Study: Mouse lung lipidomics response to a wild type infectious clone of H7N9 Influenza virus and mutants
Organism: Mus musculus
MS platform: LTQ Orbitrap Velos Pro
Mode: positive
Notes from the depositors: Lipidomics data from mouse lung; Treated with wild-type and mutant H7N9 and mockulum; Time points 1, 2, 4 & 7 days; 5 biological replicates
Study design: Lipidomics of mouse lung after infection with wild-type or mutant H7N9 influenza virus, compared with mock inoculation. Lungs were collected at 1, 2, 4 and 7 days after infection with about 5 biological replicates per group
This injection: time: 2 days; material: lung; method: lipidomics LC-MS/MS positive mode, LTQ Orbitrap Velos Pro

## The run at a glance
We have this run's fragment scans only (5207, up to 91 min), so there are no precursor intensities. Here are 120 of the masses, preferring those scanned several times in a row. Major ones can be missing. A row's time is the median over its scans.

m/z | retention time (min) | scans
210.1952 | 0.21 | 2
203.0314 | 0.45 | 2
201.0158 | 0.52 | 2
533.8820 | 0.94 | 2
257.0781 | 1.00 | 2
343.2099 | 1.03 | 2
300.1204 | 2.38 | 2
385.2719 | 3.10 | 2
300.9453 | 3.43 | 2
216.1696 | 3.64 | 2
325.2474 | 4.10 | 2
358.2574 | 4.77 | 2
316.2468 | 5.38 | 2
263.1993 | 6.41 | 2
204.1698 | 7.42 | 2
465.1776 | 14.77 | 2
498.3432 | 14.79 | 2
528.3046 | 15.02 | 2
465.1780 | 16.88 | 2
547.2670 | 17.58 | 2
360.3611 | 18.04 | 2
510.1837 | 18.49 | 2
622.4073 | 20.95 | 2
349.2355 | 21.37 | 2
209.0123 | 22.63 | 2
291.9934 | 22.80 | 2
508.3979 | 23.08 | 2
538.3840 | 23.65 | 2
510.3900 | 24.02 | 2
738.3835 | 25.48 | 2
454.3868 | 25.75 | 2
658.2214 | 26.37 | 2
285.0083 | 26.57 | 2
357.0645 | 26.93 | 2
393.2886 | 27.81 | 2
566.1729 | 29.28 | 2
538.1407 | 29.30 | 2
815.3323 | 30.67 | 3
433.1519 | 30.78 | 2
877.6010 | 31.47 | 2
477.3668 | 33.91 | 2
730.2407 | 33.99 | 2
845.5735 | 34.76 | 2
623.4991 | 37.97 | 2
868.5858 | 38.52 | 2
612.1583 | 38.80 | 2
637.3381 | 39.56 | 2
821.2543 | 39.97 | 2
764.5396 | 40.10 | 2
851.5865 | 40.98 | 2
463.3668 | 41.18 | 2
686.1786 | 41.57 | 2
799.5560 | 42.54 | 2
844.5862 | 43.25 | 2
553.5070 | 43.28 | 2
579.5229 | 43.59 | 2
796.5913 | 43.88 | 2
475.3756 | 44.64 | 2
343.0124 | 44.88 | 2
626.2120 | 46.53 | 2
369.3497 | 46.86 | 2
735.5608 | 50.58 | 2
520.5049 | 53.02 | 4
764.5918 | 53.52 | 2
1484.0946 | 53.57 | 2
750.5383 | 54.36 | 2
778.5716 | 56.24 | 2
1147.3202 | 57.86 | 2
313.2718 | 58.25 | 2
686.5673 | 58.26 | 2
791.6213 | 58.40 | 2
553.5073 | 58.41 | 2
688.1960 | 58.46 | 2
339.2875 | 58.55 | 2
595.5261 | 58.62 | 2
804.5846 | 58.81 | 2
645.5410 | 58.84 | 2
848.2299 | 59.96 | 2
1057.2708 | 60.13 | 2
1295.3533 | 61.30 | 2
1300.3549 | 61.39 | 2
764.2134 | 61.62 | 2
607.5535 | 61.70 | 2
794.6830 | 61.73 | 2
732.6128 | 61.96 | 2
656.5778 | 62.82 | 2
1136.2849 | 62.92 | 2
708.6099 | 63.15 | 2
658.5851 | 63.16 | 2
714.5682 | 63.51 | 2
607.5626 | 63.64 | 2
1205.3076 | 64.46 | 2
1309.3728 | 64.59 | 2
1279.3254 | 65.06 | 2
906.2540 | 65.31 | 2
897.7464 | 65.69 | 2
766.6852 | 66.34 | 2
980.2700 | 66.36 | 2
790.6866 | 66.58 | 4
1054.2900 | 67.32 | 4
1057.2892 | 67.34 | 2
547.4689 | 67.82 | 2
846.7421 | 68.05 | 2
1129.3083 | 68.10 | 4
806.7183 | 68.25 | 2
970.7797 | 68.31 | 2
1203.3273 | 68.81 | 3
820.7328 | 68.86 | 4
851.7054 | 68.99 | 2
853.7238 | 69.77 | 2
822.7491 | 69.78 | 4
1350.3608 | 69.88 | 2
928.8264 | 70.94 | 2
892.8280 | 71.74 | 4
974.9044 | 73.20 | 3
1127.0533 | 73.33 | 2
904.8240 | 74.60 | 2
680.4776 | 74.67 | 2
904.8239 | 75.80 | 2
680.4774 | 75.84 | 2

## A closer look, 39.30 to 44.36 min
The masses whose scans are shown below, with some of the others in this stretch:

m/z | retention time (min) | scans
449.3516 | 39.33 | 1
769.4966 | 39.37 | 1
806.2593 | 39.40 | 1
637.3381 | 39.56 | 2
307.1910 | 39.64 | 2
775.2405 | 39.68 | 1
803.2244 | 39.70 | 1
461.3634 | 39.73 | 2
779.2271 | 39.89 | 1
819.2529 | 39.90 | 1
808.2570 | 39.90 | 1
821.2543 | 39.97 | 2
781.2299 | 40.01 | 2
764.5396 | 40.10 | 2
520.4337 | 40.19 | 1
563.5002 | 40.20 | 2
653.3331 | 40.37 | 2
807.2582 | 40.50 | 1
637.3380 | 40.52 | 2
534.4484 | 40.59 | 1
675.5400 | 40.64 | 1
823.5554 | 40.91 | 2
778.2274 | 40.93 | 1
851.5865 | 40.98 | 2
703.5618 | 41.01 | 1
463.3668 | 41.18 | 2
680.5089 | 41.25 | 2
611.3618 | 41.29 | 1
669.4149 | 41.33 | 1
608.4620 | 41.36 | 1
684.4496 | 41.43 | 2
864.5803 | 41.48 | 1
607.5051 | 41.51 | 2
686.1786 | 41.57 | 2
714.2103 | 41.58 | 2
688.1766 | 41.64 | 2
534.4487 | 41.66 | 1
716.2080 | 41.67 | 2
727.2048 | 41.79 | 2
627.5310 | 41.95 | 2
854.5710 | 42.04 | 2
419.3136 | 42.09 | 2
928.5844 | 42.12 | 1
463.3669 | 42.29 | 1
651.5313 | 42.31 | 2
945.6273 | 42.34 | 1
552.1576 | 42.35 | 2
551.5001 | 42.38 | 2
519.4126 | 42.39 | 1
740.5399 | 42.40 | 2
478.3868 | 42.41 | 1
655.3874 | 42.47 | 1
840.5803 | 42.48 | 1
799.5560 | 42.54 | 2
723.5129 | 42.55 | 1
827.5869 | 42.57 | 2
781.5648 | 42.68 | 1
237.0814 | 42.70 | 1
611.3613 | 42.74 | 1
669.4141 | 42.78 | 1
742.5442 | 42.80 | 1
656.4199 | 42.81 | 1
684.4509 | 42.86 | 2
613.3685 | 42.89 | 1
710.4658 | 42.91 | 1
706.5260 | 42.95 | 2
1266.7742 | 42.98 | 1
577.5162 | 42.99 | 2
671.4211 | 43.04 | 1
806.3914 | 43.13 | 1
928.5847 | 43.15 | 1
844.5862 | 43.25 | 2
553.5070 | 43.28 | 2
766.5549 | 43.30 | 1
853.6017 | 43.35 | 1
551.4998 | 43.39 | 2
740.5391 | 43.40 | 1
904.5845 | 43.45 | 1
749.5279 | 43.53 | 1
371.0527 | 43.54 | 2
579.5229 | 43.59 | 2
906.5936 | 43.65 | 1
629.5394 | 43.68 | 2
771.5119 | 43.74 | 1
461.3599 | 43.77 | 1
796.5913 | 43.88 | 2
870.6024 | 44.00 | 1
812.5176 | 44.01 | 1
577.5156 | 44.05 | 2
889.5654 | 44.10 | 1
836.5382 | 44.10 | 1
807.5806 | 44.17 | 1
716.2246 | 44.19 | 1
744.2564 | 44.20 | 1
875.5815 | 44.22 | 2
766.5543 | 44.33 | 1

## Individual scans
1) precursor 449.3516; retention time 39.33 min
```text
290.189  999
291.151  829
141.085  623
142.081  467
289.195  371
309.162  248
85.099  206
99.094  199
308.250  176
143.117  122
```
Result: Small ions: 143.117 C7H15N2O+. No formula scored well. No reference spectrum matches.

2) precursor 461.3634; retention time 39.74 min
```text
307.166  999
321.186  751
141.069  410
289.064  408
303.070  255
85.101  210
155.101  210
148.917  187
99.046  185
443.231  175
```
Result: Small ions: 141.069 C11H9+, 85.101 C6H13+. No formula scored well. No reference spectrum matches.

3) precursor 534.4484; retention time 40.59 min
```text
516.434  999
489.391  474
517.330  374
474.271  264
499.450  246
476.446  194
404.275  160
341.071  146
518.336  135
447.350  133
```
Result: Losses from the precursor: C2H7N to 489.391. Best ion formula, uncertain: C33H60NO4+.

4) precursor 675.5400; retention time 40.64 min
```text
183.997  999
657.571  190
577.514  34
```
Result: Best ion formula, uncertain: C37H76N2O6P+. A better scan would help confirm this. Much of the strong signal is not assigned to this ion.

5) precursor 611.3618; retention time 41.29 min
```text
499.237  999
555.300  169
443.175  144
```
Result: Losses from the precursor: C4H8 to 555.300. Best ion formula, uncertain: C40H52O3P+. Estimated probability 0.66. Likely class: Benzene and substituted derivatives.
Possible structures for C40H51O3P [M+H]+ (probability):
  CC(C)(C)c1ccc(OP(Oc2ccc(-c3ccccc3)cc2)Oc2ccc(C(C)(C)C)cc2C(C)(C)C)c(C(C)(C)C)c1 (in silico) (0.10)
  not listed (0.90)

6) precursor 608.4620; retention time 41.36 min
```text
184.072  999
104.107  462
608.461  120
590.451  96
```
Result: [M+H]+ of LPC 24:0, C32H66NO7P (rule-based lipid annotation).

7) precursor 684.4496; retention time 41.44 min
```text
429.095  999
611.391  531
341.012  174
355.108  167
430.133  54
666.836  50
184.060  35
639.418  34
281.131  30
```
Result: Likely siloxane background ion. A better scan would help confirm this. Estimated probability 0.93.

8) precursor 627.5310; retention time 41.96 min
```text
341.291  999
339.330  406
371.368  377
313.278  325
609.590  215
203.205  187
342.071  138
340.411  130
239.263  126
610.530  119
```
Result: Composition C41H71O4+; not identified further. A better scan would help confirm this. Much of the strong signal is not assigned to this ion.

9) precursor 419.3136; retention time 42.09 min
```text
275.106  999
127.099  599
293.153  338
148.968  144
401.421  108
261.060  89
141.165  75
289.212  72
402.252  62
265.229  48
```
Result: Composition C26H43O4+; not identified further. A better scan would help confirm this. Much of the strong signal is not assigned to this ion.

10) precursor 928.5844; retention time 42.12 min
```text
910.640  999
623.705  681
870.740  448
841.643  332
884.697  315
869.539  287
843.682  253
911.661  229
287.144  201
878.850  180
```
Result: Best ion formula, uncertain: C49H87NO13P+. Another ion of the same compound would help confirm this. Much of the strong signal is not assigned to this ion.

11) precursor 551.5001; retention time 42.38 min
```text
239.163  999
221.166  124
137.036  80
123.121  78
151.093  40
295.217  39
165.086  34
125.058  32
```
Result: Composition C35H67O4+; not identified further. Estimated probability 0.98. Likely class: Glycerolipids. A better scan would help confirm this.

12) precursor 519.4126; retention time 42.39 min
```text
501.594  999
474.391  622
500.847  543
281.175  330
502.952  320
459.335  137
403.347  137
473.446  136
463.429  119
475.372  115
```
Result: Losses from the precursor: CH3NO to 474.391. Best ion formula, uncertain: C31H55N2O4+. Another ion of the same compound would help confirm this. Much of the strong signal is not assigned to this ion.

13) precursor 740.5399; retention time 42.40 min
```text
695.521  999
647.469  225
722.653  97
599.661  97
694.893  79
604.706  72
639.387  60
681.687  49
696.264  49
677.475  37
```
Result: Losses from the precursor: CH3NO to 695.521. Best ion formula, uncertain: C38H79NO10P+.

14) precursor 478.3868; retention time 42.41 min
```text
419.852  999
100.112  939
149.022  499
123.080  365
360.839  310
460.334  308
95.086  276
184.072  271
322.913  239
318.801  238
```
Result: Best ion formula, uncertain: C29H52NO4+. A better scan would help confirm this. Estimated probability 0.74.

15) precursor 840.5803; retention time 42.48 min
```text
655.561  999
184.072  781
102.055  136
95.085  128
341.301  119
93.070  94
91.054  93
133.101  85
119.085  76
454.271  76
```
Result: Small ions: 133.101 C10H13+, 102.055 C4H8NO2+, 95.085 C7H11+, 93.070 C7H9+, 91.054 C7H7+. No formula scored well. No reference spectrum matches.

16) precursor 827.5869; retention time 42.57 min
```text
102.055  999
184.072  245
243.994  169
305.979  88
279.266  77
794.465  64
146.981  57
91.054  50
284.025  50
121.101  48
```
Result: Small ions: 102.055 C4H8NO2+, 91.054 C7H7+. No formula scored well. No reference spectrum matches.

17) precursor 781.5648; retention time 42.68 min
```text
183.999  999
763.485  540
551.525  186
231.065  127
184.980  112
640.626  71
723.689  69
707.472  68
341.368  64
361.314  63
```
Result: Assigned product ions: 231.065 C13H11O4+, 183.999 C3H7NO6P+. Tentatively the lipid PS 34:0 (C40H78NO10P, [M+NH4]+). Estimated probability 0.59.

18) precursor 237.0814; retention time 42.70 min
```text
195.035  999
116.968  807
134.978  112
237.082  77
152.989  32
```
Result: Likely inorganic or metal-containing ion. Estimated probability 0.93.

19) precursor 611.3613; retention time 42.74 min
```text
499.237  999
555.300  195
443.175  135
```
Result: Losses from the precursor: C4H8 to 555.300. Best ion formula, uncertain: C40H52O3P+. Estimated probability 0.66.
Possible structures for C40H51O3P [M+H]+ (probability):
  CC(C)(C)c1ccc(OP(Oc2ccc(-c3ccccc3)cc2)Oc2ccc(C(C)(C)C)cc2C(C)(C)C)c(C(C)(C)C)c1 (in silico) (0.10)
  not listed (0.90)

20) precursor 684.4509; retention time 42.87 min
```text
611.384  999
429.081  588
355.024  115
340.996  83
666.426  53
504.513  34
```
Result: Likely siloxane background ion. A better scan would help confirm this. Estimated probability 0.93.

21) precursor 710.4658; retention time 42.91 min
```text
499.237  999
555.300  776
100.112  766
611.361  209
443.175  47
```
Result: Small ions: 100.112 C6H14N+. Formula candidates: C35H68NO13+, score 0.48. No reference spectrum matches.

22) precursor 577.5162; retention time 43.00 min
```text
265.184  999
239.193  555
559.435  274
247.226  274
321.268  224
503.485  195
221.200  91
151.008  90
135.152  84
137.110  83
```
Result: Composition C37H69O4+; not identified further. A better scan would help confirm this. Much of the strong signal is not assigned to this ion.

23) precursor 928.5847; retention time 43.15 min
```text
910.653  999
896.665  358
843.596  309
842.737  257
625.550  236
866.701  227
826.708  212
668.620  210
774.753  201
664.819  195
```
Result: Best ion formula, uncertain: C49H87NO13P+. Much of the strong signal is not assigned to this ion.

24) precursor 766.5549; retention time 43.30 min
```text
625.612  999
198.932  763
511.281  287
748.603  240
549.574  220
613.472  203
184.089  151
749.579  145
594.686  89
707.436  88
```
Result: Best ion formula, uncertain: C40H81NO10P+. Much of the strong signal is not assigned to this ion.

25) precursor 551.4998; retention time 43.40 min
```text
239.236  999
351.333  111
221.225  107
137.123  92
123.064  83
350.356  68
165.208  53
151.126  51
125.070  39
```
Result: Best ion formula, uncertain: C35H67O4+. Estimated probability 0.84.

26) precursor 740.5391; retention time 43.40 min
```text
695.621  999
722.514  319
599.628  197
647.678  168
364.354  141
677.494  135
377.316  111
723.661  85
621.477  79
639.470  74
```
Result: Best ion formula, uncertain: C38H79NO10P+. Much of the strong signal is not assigned to this ion.

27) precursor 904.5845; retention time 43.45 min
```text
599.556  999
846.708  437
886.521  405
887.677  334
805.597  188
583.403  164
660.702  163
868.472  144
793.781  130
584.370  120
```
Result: Tentatively the lipid PI 38:4 (C47H83O13P, [M+NH4]+).

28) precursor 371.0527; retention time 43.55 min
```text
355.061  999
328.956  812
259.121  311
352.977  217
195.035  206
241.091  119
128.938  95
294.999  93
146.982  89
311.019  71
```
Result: Likely metal adduct ion. A better scan would help confirm this. Estimated probability 0.76.

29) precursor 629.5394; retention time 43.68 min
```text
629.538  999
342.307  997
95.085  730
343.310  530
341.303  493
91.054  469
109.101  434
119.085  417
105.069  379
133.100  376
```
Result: Small ions: 119.085 C9H11+, 109.101 C8H13+, 105.069 C8H9+, 95.085 C7H11+, 91.054 C7H7+. Commonly read as 91.054 (benzyl or tropylium), though other structures fit. No formula scored well. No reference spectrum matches.

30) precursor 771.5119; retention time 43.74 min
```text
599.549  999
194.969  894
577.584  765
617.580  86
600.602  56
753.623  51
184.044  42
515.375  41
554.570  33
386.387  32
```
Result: Best ion formula, uncertain: C42H76O10P+. A better scan would help confirm this.

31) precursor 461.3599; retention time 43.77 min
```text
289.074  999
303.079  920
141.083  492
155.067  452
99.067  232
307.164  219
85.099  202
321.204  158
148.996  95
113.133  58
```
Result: Composition C29H49O4+; not identified further. A better scan would help confirm this. Much of the strong signal is not assigned to this ion.

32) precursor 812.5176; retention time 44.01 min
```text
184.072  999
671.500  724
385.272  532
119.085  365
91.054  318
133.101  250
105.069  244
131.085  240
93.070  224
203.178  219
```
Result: Composition C47H75NO8P+; not identified further. Estimated probability 1.00. Likely class: Glycerophospholipids.

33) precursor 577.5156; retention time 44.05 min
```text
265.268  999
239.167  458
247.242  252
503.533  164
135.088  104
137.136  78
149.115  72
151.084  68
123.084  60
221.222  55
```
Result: Composition C37H69O4+; not identified further. A better scan would help confirm this. Much of the strong signal is not assigned to this ion.

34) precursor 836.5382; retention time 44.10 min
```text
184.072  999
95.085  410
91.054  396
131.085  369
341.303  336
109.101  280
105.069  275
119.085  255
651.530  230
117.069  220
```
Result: Fragments: 184.072 C5H15NO4P+, 95.085 C7H11+, 91.054 C7H7+. Likely formula C46H78NO10P ([M+H]+, ion C46H79NO10P+). Estimated probability 0.96. Likely class: Glycerophospholipids.

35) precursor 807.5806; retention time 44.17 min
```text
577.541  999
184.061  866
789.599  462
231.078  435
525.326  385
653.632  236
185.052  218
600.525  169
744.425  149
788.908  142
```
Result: Tentatively the lipid PC 34:2;O2 (C42H80NO10P, [M+NH4]+). A better scan would help confirm this. Estimated probability 0.67.

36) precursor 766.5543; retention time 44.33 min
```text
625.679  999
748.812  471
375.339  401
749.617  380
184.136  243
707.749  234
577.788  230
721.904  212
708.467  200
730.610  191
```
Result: Best ion formula, uncertain: C40H81NO10P+. Much of the strong signal is not assigned to this ion.

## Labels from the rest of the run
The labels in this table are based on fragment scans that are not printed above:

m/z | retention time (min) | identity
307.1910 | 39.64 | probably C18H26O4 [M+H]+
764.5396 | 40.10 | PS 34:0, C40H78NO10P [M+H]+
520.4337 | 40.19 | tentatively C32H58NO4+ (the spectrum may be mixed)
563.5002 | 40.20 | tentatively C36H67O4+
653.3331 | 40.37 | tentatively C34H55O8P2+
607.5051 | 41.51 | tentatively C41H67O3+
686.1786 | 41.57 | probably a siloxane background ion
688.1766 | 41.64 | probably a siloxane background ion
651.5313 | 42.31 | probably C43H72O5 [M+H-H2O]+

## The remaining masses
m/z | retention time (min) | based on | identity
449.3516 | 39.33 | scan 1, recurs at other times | not assigned (perhaps background, or a peak's tail)
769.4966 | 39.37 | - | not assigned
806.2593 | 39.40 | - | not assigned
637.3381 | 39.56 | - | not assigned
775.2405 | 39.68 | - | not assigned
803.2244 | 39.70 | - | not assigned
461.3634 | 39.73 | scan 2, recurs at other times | not assigned (perhaps background, or a peak's tail)
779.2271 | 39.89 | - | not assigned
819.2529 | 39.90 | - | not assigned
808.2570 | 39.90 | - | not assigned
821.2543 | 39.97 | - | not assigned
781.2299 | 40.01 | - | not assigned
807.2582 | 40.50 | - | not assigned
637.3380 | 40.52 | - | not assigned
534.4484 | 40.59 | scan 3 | tentatively C33H60NO4+
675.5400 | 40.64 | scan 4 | tentatively C37H76N2O6P+ (the spectrum may be mixed)
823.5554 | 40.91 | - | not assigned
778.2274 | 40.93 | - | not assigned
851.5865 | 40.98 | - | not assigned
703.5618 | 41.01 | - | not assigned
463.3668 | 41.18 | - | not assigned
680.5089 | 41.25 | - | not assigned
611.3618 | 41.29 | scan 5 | tentatively C40H52O3P+
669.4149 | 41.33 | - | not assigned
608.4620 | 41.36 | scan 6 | LPC 24:0, C32H66NO7P [M+H]+
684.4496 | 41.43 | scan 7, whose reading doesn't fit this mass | not assigned
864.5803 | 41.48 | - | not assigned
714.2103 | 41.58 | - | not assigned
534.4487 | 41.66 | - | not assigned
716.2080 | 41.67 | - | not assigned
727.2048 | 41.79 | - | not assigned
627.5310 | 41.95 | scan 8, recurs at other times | probably C41H71O4+ (the spectrum may be mixed) (perhaps background, or a peak's tail)
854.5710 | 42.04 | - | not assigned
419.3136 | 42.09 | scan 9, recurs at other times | probably C26H43O4+ (the spectrum may be mixed) (perhaps background, or a peak's tail)
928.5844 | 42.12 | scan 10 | tentatively C49H87NO13P+ (the spectrum may be mixed)
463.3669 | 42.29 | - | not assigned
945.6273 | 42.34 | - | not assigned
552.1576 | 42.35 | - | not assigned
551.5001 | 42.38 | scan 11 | probably C35H67O4+
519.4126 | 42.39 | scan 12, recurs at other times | tentatively C31H55N2O4+ (the spectrum may be mixed) (perhaps background, or a peak's tail)
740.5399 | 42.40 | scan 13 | tentatively C38H79NO10P+
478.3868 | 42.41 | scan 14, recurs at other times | tentatively C29H52NO4+ (perhaps background, or a peak's tail)
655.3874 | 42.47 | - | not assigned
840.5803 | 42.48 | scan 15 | not assigned
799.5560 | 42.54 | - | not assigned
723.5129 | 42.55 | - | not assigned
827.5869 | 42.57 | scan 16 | not assigned
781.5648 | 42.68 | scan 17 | tentatively PS 34:0, C40H78NO10P [M+NH4]+
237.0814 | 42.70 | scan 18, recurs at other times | probably an inorganic or metal-containing ion (perhaps background, or a peak's tail)
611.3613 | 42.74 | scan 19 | tentatively C40H52O3P+
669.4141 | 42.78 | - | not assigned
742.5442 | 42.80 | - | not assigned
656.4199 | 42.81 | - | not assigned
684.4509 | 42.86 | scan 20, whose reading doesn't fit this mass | not assigned
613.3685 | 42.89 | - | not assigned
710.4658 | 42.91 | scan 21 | not assigned
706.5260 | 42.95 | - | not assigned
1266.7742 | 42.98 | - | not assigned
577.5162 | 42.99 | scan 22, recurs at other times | probably C37H69O4+ (the spectrum may be mixed) (perhaps background, or a peak's tail)
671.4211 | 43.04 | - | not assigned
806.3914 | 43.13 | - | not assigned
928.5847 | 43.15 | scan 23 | tentatively C49H87NO13P+ (the spectrum may be mixed)
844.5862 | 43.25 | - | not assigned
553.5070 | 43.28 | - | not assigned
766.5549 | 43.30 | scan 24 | tentatively C40H81NO10P+ (the spectrum may be mixed)
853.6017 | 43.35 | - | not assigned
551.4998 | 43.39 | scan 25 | tentatively C35H67O4+
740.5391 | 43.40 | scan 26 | tentatively C38H79NO10P+ (the spectrum may be mixed)
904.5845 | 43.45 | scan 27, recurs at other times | tentatively PI 38:4, C47H83O13P [M+NH4]+ (perhaps background, or a peak's tail)
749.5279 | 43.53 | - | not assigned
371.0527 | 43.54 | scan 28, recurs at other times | probably a metal adduct ion (perhaps background, or a peak's tail)
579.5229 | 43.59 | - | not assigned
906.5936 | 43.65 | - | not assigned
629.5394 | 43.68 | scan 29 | not assigned
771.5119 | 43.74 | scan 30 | tentatively C42H76O10P+
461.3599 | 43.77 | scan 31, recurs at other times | probably C29H49O4+ (the spectrum may be mixed) (perhaps background, or a peak's tail)
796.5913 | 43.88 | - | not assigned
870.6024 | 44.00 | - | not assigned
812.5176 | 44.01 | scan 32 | C47H75NO8P+
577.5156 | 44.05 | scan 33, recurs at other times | probably C37H69O4+ (the spectrum may be mixed) (perhaps background, or a peak's tail)
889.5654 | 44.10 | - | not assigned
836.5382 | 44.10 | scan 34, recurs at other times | probably C46H78NO10P [M+H]+ (perhaps background, or a peak's tail)
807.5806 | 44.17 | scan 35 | tentatively PC 34:2;O2, C42H80NO10P [M+NH4]+
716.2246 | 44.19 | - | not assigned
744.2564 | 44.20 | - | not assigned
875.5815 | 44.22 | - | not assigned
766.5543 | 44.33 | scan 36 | tentatively C40H81NO10P+ (the spectrum may be mixed)